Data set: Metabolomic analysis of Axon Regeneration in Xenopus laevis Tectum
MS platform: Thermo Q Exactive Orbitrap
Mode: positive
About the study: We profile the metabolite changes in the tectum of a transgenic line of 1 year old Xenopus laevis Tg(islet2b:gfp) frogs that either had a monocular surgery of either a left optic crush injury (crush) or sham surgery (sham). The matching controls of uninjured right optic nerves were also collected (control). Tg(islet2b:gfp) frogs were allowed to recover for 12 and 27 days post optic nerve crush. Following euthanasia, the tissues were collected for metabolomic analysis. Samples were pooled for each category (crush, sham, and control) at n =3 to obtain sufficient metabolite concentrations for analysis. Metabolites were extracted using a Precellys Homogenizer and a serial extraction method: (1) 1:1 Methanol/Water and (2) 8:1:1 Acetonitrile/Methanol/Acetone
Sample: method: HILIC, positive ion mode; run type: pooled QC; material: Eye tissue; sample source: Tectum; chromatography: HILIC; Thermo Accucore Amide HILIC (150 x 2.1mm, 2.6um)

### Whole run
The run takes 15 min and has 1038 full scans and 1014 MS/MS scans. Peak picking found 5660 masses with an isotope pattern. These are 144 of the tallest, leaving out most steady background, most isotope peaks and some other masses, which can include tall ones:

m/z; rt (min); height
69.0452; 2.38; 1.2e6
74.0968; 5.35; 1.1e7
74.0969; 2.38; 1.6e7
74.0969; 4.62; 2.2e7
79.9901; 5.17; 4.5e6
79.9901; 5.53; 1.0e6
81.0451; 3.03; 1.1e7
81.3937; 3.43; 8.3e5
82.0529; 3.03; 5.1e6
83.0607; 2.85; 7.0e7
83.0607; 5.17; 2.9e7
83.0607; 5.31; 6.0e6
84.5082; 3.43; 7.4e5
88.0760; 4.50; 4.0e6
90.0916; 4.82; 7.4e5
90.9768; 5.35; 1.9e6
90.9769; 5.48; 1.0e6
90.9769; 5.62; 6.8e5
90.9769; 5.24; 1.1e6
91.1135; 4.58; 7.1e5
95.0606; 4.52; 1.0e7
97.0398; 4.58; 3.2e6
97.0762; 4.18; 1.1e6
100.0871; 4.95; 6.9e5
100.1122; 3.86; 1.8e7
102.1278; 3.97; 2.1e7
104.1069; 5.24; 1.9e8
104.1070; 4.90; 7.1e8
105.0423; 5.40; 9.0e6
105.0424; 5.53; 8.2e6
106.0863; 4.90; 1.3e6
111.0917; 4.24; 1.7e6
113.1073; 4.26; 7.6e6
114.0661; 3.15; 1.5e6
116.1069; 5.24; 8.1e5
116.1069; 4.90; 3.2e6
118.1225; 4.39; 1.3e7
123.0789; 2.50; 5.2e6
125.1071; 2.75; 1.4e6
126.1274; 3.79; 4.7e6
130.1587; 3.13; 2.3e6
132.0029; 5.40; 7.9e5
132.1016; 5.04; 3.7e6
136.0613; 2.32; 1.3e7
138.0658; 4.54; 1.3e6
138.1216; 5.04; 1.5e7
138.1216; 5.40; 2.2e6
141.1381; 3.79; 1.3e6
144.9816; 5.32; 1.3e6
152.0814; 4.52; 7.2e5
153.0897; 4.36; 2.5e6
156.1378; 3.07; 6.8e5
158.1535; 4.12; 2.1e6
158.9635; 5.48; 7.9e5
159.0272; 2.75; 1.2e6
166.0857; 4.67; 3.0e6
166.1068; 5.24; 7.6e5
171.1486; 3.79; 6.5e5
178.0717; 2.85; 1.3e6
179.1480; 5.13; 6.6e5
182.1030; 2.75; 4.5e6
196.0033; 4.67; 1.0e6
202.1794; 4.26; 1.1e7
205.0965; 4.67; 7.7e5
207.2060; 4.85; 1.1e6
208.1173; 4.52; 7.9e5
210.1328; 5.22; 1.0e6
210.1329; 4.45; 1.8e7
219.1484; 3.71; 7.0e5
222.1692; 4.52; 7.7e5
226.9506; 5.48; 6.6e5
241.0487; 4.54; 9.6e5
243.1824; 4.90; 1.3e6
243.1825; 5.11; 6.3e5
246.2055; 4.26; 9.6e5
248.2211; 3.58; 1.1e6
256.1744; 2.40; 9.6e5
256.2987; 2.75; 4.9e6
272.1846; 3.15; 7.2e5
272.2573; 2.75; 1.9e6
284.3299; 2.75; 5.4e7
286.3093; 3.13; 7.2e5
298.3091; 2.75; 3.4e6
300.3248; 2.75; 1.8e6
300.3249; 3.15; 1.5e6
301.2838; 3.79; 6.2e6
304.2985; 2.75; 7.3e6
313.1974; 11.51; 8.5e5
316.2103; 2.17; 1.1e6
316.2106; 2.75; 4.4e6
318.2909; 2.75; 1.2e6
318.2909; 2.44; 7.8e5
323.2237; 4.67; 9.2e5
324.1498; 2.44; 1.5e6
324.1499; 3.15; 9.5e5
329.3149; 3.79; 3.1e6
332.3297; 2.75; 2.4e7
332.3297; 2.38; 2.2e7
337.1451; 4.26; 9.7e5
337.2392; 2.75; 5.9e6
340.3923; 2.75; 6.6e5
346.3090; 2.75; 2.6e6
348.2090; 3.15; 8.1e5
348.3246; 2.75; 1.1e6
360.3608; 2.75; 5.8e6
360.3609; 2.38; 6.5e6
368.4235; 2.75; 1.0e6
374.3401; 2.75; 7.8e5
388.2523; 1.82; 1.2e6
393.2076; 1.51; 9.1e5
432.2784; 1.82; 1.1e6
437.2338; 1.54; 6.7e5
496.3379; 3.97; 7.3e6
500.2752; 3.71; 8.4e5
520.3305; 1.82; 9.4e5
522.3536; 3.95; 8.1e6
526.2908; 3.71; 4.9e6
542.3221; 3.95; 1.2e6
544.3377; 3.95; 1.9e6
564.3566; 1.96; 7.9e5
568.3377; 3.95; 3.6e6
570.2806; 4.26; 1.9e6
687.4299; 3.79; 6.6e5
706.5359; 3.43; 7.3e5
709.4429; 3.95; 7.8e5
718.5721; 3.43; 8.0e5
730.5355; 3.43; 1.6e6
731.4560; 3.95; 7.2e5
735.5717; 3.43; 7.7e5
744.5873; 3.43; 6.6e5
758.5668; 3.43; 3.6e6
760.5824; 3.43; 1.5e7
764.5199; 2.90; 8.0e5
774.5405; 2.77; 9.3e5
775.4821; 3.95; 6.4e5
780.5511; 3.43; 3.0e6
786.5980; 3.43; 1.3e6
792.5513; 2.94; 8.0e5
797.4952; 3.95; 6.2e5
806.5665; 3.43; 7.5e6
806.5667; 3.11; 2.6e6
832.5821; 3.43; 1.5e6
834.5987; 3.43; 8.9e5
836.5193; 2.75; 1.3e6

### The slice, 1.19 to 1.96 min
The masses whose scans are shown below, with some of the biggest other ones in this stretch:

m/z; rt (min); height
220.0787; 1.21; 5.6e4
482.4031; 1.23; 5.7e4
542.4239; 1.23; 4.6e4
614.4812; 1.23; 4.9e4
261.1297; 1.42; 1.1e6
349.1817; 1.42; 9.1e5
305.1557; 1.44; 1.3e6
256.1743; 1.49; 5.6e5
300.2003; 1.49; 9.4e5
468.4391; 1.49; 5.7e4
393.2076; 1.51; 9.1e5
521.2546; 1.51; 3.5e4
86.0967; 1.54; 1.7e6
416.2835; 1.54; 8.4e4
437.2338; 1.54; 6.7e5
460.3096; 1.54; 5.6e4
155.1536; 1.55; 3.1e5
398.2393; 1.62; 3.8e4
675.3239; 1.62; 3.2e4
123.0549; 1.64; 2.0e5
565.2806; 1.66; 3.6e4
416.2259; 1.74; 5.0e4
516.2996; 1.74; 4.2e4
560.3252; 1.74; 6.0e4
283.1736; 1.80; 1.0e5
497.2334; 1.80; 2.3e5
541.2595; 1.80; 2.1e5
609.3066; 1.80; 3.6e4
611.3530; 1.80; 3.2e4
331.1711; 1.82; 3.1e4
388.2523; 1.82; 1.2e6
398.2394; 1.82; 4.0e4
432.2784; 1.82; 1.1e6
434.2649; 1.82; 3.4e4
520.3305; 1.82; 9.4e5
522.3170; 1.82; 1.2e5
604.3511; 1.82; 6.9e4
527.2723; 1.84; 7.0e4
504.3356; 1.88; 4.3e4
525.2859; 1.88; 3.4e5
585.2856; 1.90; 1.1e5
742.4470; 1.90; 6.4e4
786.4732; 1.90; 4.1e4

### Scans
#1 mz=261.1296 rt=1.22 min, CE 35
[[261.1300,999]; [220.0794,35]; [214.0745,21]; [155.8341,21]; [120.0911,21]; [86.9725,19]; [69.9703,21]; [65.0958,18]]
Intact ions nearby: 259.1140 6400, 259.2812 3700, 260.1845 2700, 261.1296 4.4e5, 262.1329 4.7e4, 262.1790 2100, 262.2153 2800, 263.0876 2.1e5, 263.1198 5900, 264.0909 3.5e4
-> Best ion formula, uncertain: C10H22NaO6+. Another ion of the same compound would help confirm this.

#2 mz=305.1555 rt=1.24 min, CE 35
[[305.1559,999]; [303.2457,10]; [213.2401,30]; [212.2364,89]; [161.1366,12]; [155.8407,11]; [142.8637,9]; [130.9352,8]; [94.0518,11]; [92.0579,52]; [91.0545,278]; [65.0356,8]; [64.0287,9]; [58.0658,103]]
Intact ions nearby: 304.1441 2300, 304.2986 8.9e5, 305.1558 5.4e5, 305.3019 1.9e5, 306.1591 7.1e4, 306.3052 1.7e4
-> [M+Na]+ of C12H26O7, probably Hexaethylene glycol, OCCOCCOCCOCCOCCOCCO. Another ion of the same compound would help confirm this. Confidence 0.85.
Assigned peaks:
- 305.1559: C12H26NaO7+ (precursor)
- 91.0545: C7H7+

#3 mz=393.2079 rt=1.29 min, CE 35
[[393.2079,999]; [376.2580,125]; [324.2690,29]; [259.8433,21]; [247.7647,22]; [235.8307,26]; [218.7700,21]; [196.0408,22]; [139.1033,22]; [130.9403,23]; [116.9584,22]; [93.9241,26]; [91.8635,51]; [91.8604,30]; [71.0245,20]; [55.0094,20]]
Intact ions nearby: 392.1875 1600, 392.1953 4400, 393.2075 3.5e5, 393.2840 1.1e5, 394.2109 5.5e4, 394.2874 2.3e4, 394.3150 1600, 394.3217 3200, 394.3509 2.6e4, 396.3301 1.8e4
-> The ion is C16H34NaO9+. Another ion of the same compound would help confirm this.

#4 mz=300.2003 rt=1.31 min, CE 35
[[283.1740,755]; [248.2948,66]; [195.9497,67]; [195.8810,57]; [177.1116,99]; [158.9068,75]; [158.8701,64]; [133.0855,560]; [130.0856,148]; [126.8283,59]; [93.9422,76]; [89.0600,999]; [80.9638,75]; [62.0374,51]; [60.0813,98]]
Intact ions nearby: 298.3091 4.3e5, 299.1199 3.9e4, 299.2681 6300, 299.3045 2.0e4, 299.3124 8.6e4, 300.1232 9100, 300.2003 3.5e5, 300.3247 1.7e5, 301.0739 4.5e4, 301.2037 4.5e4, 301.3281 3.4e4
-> Best structure, with high confidence: Hexaethylene glycol, OCCOCCOCCOCCOCCOCCO (C12H26O7, [M+NH4]+). Confidence 0.91.
Possible structures for C12H26O7 [M+NH4]+ (probability):
- Hexaethylene glycol, OCCOCCOCCOCCOCCOCCO: 0.91
- none of these: 0.09
Assigned peaks:
- 283.1740: C12H27O7+ (loss of NH3)
- 133.0855: C6H13O3+ from *CCOCCOCCO
- 89.0600: C4H9O2+ from *CCOCCO

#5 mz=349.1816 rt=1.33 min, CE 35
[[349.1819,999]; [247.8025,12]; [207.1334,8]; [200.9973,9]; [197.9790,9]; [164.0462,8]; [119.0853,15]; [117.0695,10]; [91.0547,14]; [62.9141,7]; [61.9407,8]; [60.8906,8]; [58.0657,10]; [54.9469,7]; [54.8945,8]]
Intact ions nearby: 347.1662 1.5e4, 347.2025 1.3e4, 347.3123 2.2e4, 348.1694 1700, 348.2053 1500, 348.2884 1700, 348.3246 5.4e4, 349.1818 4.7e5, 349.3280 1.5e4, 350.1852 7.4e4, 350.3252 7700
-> The ion is C14H30NaO8+. Another ion of the same compound would help confirm this.

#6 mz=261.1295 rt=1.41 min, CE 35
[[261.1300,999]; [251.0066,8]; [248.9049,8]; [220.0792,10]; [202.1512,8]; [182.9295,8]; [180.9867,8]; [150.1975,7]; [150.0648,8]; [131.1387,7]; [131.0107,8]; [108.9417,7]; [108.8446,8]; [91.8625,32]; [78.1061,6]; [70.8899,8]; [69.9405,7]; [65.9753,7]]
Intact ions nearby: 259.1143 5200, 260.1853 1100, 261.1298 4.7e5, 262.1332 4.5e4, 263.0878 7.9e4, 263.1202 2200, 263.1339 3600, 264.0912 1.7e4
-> The ion is C10H22NaO6+. Another ion of the same compound would help confirm this.

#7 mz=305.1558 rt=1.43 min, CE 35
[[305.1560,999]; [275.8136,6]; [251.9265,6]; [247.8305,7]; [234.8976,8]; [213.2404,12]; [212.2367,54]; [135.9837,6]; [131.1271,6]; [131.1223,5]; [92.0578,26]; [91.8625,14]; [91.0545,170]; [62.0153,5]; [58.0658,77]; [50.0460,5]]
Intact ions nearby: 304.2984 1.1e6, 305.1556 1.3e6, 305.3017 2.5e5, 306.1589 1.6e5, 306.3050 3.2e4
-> [M+Na]+ of C12H26O7, probably Hexaethylene glycol, OCCOCCOCCOCCOCCOCCO. Another ion of the same compound would help confirm this. Confidence 0.85.
Assigned peaks:
- 305.1560: C12H26NaO7+ (precursor)
- 91.0545: C7H7+

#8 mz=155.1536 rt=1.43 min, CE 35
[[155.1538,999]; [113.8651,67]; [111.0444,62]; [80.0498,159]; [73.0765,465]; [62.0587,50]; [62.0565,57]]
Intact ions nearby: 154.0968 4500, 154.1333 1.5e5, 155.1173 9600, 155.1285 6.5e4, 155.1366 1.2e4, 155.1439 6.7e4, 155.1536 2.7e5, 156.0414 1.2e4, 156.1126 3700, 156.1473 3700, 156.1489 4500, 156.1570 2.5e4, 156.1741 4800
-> No formula scored well. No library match.

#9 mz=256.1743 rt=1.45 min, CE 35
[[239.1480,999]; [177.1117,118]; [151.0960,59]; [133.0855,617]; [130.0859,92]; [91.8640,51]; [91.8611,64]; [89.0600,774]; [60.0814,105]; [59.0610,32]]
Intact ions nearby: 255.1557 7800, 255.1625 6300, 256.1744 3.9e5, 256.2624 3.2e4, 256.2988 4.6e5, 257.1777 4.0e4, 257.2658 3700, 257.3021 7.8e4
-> [M+NH4]+ of C10H22O6; best candidate, uncertain: pentaethylene glycol, OCCOCCOCCOCCOCCO. Confidence 0.54. The spectrum may be mixed.
Possible structures for C10H22O6 [M+NH4]+ (probability):
- pentaethylene glycol, OCCOCCOCCOCCOCCO: 0.54
- none of these: 0.46
Assigned peaks:
- 239.1480: C10H23O6+ (loss of NH3)
- 177.1117: C8H17O4+
- 151.0960: C6H15O4+
- 133.0855: C6H13O3+
- 89.0600: C4H9O2+

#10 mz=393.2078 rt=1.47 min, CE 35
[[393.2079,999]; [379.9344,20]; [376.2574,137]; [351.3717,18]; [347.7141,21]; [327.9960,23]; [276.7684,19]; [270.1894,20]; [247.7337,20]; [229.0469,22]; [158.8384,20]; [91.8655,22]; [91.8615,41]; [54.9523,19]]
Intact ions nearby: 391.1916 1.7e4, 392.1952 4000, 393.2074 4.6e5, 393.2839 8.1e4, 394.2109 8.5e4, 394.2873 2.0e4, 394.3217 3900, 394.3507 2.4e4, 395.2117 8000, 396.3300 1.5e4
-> The ion is C16H34NaO9+. Another ion of the same compound would help confirm this.

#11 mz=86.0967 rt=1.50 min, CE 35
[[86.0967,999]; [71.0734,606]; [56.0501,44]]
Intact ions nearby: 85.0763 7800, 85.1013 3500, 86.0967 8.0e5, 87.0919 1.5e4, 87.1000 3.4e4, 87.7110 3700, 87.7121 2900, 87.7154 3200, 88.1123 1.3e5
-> Best ion formula, uncertain: C5H12N+. Confidence 0.84.
Possible structures (probability):
- n,n,n-trimethylethenaminium, C=C[N+](C)(C)C as [M]+: 0.17
- diethyl(methanidylidene)azanium, [CH-]=[N+](CC)CC as [M+H]+: 0.07
- N-ethenyl-N-methylethanamine, C=CN(C)CC as [M+H]+: 0.03
- none of these: 0.73
Assigned peaks:
- 86.0967: C5H12N+ (precursor)
- 56.0501: C3H6N+ (loss of C2H6)

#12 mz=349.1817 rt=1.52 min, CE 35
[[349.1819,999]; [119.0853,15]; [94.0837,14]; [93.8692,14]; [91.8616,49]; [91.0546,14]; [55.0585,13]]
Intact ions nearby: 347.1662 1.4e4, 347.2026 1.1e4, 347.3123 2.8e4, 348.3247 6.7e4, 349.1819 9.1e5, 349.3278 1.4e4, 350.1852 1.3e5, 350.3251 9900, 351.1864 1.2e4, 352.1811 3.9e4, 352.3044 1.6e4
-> The ion is C14H30NaO8+. Another ion of the same compound would help confirm this.

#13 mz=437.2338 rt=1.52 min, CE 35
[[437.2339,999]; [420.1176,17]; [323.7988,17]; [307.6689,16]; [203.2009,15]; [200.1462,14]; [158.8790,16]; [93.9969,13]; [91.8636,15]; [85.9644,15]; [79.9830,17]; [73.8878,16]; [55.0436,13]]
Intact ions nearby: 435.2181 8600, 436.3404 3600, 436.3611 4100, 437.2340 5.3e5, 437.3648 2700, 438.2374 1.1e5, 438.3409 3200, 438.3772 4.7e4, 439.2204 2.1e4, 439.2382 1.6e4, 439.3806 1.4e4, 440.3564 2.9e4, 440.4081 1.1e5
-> The ion is C18H38NaO10+. Another ion of the same compound would help confirm this.

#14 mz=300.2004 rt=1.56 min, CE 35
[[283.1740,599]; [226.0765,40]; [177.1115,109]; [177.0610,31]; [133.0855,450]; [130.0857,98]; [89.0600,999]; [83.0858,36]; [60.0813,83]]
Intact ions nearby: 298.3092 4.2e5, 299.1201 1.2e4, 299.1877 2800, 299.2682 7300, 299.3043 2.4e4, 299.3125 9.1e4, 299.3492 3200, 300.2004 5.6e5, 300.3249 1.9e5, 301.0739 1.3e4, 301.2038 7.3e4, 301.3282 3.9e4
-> Best structure, with high confidence: Hexaethylene glycol, OCCOCCOCCOCCOCCOCCO (C12H26O7, [M+NH4]+). Confidence 0.92. Class: Organooxygen compounds.
Possible structures for C12H26O7 [M+NH4]+ (probability):
- Hexaethylene glycol, OCCOCCOCCOCCOCCOCCO: 0.92
- none of these: 0.08
Assigned peaks:
- 283.1740: C12H27O7+ (loss of NH3)
- 133.0855: C6H13O3+ from *CCOCCOCCO
- 89.0600: C4H9O2+ from *CCOCCO

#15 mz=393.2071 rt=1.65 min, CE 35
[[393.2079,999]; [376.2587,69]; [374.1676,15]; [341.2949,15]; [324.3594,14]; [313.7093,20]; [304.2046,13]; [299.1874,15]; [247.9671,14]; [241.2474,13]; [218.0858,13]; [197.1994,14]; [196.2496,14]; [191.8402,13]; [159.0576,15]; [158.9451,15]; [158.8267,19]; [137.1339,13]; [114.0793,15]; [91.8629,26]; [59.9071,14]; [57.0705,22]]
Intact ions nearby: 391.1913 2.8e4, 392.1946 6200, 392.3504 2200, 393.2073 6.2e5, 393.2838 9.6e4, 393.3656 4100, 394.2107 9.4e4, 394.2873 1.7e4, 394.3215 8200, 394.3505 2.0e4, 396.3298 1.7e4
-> Best ion formula, uncertain: C16H34NaO9+. Another ion of the same compound would help confirm this.

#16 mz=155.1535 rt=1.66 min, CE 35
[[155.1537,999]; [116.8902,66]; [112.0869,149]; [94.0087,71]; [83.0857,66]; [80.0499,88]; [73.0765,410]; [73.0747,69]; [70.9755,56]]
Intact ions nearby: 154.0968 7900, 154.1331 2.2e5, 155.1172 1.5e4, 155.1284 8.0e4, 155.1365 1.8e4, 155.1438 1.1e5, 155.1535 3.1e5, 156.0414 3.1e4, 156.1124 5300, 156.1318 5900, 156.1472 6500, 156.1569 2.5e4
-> Best ion formula, uncertain: C9H19N2+. A better scan would help confirm this. Confidence 0.86.
Assigned peaks:
- 155.1537: C9H19N2+ (precursor)
- 83.0857: C6H11+ (loss of C3H8N2)
- 80.0499: C5H6N+
- 73.0765: C3H9N2+ (loss of C6H10)

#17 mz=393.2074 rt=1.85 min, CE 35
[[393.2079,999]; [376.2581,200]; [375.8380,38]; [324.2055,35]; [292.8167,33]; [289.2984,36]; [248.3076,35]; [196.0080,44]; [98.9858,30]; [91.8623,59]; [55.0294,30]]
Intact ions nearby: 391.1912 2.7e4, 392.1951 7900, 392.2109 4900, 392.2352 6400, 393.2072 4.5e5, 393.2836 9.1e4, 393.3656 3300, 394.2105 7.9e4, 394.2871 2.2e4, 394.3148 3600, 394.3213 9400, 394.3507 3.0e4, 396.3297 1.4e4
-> The ion is C16H34NaO9+. Another ion of the same compound would help confirm this.

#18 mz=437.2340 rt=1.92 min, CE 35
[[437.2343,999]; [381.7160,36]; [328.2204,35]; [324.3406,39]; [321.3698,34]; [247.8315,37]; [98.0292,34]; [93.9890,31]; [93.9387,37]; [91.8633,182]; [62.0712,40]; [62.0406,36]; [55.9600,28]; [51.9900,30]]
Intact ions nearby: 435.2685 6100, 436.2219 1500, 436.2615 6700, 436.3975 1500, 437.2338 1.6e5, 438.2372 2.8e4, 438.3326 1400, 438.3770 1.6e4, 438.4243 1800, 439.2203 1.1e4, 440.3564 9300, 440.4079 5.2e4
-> The ion is C18H38NaO10+. Another ion of the same compound would help confirm this.

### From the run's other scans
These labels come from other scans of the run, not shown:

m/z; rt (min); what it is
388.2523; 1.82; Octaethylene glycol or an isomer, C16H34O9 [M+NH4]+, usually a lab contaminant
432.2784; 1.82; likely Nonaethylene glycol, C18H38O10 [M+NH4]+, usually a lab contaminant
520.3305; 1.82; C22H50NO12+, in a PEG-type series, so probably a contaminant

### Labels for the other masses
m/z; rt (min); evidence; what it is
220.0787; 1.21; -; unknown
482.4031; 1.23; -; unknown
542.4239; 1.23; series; likely a PEG-type polymer or detergent, one of a series 44.026 Da apart in neutral mass
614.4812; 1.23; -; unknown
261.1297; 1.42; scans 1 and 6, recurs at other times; tentatively C10H22NaO6+ (perhaps background, or a peak's tail)
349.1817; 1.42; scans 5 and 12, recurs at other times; probably C14H30NaO8+ (perhaps background, or a peak's tail)
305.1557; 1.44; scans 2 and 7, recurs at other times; likely Hexaethylene glycol, C12H26O7 [M+Na]+, usually a lab contaminant (perhaps background, or a peak's tail)
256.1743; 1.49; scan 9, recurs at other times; tentatively pentaethylene glycol, C10H22O6 [M+NH4]+ (the spectrum may be mixed), usually a lab contaminant (perhaps background, or a peak's tail)
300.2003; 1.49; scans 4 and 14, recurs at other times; Hexaethylene glycol, C12H26O7 [M+NH4]+, usually a lab contaminant (perhaps background, or a peak's tail)
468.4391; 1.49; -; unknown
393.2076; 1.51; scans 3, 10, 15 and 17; probably C16H34NaO9+
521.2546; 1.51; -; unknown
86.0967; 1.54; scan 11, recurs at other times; tentatively C5H12N+ (perhaps background, or a peak's tail)
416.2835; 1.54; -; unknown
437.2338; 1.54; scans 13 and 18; probably C18H38NaO10+
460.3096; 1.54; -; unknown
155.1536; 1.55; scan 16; tentatively C9H19N2+
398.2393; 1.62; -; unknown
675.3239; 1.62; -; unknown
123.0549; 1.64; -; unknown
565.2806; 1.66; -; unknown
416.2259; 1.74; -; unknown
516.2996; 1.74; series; likely a PEG-type polymer or detergent, one of a series 44.026 Da apart in neutral mass
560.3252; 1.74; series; likely a PEG-type polymer or detergent, one of a series 44.026 Da apart in neutral mass
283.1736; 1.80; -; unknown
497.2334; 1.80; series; likely a PEG-type polymer or detergent, one of a series 44.026 Da apart in neutral mass
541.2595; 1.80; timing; probably [M+K]+ of the molecule that gives 520.3305 (C22H46O12), in a PEG-type series, so probably a contaminant
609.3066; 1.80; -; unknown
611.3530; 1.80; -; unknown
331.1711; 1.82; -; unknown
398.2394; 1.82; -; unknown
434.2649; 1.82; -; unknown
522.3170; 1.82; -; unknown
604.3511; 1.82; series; likely a PEG-type polymer or detergent, one of a series 44.026 Da apart in neutral mass
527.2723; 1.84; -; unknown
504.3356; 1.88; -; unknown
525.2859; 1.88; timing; probably [M+Na]+ of the molecule that gives 520.3305 (C22H46O12), in a PEG-type series, so probably a contaminant
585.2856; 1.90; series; likely a PEG-type polymer or detergent, one of a series 44.026 Da apart in neutral mass
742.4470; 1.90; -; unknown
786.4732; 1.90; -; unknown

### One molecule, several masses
- At 1.82 min, 3 masses probably come from one molecule, C22H46O12, in a PEG-type series, so probably a contaminant: 520.3305 [M+NH4]+, 525.2859 [M+Na]+ and 541.2595 [M+K]+.